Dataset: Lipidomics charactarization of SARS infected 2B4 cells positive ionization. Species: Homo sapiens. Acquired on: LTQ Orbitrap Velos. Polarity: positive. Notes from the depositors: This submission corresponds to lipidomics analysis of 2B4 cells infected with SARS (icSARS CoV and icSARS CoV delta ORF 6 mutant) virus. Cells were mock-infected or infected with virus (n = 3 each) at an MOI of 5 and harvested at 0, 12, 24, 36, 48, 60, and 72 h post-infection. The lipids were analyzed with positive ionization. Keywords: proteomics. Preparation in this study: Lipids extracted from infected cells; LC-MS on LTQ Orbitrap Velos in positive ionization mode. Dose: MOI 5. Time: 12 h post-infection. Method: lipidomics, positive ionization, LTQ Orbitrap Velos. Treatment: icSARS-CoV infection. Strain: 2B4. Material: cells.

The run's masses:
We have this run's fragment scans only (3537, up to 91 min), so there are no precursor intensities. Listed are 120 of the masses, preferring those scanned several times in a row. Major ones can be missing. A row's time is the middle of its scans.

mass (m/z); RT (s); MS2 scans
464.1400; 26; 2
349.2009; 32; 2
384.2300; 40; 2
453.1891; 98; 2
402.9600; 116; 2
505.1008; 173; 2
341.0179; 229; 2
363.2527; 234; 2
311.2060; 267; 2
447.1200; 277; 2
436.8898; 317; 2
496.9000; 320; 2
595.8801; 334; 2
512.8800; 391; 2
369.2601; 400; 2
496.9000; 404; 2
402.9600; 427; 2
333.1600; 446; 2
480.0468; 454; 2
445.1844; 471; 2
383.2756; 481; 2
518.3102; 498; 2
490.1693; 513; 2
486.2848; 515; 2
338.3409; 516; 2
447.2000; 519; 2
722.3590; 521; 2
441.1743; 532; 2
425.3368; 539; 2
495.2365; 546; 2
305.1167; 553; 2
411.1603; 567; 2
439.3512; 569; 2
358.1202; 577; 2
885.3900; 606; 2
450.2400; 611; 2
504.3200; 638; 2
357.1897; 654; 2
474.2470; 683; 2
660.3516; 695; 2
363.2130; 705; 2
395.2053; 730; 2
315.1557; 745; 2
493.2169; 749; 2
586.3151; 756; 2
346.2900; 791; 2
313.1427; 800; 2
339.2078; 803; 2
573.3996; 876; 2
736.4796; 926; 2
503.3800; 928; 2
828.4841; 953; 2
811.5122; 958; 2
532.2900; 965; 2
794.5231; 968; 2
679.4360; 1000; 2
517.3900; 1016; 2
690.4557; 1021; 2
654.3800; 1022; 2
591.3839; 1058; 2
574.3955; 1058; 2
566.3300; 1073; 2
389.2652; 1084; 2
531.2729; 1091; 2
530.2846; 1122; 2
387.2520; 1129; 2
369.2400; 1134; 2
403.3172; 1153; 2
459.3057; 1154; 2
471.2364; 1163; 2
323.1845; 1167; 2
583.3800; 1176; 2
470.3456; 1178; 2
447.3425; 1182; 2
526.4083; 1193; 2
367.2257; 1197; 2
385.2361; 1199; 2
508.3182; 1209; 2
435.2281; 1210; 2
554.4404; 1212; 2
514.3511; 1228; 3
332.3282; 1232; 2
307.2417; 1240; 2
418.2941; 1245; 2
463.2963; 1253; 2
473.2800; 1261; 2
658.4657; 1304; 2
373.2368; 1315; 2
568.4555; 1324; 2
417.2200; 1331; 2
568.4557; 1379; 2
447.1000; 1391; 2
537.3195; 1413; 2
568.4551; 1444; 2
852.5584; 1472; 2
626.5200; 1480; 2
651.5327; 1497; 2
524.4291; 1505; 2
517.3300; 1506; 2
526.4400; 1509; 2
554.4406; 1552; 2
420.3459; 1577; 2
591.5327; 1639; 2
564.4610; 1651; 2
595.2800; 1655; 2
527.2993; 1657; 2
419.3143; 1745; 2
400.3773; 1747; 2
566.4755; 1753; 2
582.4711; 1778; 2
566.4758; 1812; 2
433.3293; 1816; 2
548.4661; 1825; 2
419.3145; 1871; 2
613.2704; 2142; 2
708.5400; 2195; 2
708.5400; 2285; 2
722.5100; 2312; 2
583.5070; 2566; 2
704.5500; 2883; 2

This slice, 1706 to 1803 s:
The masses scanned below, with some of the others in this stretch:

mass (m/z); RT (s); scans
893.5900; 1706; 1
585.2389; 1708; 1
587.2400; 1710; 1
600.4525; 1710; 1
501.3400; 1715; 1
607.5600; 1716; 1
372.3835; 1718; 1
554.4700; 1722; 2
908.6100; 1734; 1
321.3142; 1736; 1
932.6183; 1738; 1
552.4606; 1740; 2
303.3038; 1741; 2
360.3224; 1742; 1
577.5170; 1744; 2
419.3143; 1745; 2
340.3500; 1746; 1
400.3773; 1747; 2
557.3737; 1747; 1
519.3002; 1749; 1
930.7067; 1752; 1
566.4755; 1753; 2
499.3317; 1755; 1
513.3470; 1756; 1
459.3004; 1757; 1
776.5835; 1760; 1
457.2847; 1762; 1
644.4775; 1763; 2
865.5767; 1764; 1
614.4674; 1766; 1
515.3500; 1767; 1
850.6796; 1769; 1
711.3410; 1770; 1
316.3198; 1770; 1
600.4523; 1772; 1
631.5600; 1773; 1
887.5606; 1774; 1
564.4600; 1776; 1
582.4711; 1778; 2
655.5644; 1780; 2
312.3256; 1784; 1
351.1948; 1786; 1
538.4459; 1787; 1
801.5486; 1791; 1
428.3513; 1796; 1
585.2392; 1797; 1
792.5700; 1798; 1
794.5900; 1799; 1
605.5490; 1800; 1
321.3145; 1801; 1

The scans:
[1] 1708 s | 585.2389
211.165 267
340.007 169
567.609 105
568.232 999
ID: Level 4: C27H30F2N8O5 | [M+H]+.

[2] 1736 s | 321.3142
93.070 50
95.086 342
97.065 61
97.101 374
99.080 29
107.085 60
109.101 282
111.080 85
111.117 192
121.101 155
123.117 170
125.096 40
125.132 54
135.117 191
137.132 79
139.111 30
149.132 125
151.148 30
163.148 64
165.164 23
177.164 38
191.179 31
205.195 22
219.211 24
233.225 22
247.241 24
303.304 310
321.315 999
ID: Fragment formulas: 303.304 C22H39+, 109.101 C8H13+, 97.101 C7H13+, 95.086 C7H11+. Level 3: related to the [M+H-H2O]+ ion of Lactobacillic acid, CCCCCCC1CC1CCCCCCCCCC(=O)O, with +C3H6 (+42.0470 Da). 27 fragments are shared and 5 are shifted. That gives C22H41O+.

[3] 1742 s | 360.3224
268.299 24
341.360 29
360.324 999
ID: Tentative composition C22H43NNaO+. Another ion of the same compound would help confirm this.

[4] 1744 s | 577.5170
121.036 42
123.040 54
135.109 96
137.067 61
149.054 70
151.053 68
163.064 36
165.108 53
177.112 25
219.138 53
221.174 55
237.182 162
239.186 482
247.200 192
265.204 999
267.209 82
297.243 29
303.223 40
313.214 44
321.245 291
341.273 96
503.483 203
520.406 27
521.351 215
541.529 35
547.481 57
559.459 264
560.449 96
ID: Composition C37H69O4+; not identified further. This scan alone may not settle the call.

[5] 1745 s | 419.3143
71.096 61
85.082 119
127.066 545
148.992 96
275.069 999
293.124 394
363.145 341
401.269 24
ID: Tentative composition C26H43O4+. This scan alone may not settle the call. Some main peaks are unassigned, so the spectrum may be mixed.

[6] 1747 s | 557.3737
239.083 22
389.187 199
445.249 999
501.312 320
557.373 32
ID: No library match. Formula candidates: C34H54O4P+ 0.27. Mass differences fit C4H8 to 501.312.

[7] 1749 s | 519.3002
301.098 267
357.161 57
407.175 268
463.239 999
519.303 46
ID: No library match. Formula candidates: C33H44O3P+ 0.23. Mass differences fit C4H8 to 463.239.

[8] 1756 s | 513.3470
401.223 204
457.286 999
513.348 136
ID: Peaks explained: 457.286 C28H42O3P+, 401.223 C24H34O3P+. Tentative composition C32H50O3P+. Confidence 0.72.
Structure candidates for C32H49O3P [M+H]+, most likely first: CC(C)COp1oc2c(C(C)(C)C)cc(C(C)(C)C)cc2c2cc(C(C)(C)C)cc(C(C)(C)C)c2o1, p=12%; CCCCOp1oc2c(C(C)(C)C)cc(C(C)(C)C)cc2c2cc(C(C)(C)C)cc(C(C)(C)C)c2o1 (in silico), p=8%; CC(C)COp1oc2c(CC(C)C)cc(CC(C)C)cc2c2cc(CC(C)C)cc(CC(C)C)c2o1, p=4%; none of these, p=76%

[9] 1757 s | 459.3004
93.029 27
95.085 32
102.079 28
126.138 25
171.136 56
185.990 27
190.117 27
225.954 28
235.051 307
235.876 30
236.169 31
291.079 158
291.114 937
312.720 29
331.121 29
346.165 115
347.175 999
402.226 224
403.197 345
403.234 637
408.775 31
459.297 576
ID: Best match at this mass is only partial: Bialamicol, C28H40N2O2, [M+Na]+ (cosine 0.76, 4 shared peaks). Formula: undetermined.

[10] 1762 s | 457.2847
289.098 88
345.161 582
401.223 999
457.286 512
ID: Fragments: 401.223 C24H34O3P+, 345.161 C20H26O3P+, 289.098 C16H18O3P+. C28H42O3P+; most likely C28H41O3P as [M+H]+. No structure assigned. Confidence 0.71.
Structure candidates for C28H41O3P [M+H]+, most likely first: CC(C)(C)c1cc(C(C)(C)C)c2op(O)oc3c(C(C)(C)C)cc(C(C)(C)C)cc3c2c1, p=27%; none of these, p=73%

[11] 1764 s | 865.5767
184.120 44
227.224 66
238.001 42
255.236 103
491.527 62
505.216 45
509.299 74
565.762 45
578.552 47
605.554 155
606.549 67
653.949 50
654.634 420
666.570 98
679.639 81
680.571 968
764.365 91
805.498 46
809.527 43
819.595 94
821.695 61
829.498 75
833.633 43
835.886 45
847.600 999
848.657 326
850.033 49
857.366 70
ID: Tentative composition C45H86O13P+.

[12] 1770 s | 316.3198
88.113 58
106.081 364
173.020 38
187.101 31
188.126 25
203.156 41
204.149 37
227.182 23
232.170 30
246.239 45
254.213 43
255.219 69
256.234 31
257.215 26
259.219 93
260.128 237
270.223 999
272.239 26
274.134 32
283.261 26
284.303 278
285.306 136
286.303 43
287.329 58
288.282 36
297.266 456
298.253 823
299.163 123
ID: Tentative composition C19H42NO2+.

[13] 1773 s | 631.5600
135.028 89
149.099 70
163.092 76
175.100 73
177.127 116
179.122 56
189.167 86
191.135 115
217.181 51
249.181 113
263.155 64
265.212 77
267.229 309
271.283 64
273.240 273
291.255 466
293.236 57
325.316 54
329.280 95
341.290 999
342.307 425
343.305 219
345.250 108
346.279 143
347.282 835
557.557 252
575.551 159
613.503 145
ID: Tentative composition C41H75O4+. This scan alone may not settle the call. Some main peaks are unassigned, so the spectrum may be mixed.

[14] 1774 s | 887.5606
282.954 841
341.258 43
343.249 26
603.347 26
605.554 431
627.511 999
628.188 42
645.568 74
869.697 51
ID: Composition C45H85NaO13P+; not identified further. This scan alone may not settle the call.

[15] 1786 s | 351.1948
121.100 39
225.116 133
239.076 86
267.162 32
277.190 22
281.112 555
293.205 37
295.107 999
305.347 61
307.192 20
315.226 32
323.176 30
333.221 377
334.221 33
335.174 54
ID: Composition C23H27O3+; not identified further. This scan alone may not settle the call. Some main peaks are unassigned, so the spectrum may be mixed.

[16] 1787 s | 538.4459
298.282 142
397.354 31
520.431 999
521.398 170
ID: Tentative composition C32H60NO5+. This scan alone may not settle the call.

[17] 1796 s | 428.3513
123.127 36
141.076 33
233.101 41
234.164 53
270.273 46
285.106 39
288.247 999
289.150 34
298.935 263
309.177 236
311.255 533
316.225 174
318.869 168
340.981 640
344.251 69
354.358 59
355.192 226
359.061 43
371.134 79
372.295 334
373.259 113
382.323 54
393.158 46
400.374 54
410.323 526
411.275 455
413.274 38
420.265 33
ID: Tentative composition C28H46NO2+. Some main peaks are unassigned, so the spectrum may be mixed.

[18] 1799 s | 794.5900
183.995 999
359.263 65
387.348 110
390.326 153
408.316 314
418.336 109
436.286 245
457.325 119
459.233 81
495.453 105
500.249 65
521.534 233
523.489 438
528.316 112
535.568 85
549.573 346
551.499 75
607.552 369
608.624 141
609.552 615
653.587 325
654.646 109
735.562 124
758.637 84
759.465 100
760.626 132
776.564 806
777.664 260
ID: Fragments: 551.499 C35H67O4+, 459.233 C19H40O10P+, 436.286 C28H38NO3+, 387.348 C23H47O4+. Tentative composition C42H85NO10P+. Confidence 0.54.

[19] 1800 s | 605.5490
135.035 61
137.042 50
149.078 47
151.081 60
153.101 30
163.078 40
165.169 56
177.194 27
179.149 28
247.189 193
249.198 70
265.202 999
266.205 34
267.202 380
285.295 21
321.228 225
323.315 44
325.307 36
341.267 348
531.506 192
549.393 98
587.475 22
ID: Composition C39H73O4+; not identified further. This scan alone may not settle the call.

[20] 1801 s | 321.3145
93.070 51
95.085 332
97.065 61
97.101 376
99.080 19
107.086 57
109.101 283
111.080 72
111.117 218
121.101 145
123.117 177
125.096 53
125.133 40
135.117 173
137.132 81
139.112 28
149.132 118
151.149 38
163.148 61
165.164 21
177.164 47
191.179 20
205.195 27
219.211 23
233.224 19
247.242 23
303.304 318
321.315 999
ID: Fragment formulas: 303.304 C22H39+, 123.117 C9H15+, 111.117 C8H15+, 109.101 C8H13+, 97.101 C7H13+, 95.085 C7H11+. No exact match. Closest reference: Lactobacillic acid, CCCCCCC1CC1CCCCCCCCCC(=O)O ([M+H-H2O]+ 279.2682), shifted by +42.0470 (+C3H6). (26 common, 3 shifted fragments) That gives C22H41O+.

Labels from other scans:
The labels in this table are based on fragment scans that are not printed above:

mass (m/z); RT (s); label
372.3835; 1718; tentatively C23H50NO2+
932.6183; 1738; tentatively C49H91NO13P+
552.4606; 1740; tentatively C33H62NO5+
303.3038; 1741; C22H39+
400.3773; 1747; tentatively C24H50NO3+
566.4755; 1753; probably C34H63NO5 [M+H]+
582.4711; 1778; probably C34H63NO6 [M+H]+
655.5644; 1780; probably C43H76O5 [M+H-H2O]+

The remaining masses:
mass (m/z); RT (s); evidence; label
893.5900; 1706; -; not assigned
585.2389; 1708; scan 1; probably C27H30F2N8O5 [M+H]+
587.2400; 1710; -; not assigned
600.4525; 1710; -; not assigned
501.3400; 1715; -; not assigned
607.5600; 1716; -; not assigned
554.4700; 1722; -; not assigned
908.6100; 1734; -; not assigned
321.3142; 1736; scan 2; C22H41O+
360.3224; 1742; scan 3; tentatively C22H43NNaO+
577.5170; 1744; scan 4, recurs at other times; probably C37H69O4+ (perhaps background, or a peak's tail)
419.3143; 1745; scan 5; tentatively C26H43O4+ (the spectrum may be mixed)
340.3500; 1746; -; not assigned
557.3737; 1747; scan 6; not assigned
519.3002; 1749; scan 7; not assigned
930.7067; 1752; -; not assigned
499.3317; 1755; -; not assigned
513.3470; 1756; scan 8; tentatively C32H50O3P+
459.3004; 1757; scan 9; not assigned
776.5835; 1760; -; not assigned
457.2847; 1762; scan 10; probably C28H41O3P [M+H]+
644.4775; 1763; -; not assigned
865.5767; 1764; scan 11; tentatively C45H86O13P+
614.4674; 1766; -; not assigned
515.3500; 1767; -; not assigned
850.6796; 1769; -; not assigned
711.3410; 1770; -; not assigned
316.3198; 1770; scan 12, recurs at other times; tentatively C19H42NO2+ (perhaps background, or a peak's tail)
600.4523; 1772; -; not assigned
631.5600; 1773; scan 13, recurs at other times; tentatively C41H75O4+ (the spectrum may be mixed) (perhaps background, or a peak's tail)
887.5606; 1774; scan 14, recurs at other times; probably C45H85NaO13P+ (perhaps background, or a peak's tail)
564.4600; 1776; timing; probably [M+H-H2O]+ of the molecule that gives 582.4711 (C34H63NO6)
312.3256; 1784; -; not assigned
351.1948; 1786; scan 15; probably C23H27O3+ (the spectrum may be mixed)
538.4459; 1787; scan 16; tentatively C32H60NO5+
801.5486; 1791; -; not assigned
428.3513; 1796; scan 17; tentatively C28H46NO2+ (the spectrum may be mixed)
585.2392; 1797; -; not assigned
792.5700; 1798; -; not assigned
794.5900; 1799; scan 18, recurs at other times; tentatively C42H85NO10P+ (perhaps background, or a peak's tail)
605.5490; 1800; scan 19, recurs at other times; probably C39H73O4+ (perhaps background, or a peak's tail)
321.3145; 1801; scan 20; C22H41O+

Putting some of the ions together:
- At 1778 s, 2 masses probably come from one molecule, C34H63NO6: 582.4711 [M+H]+ and 564.4600 [M+H-H2O]+.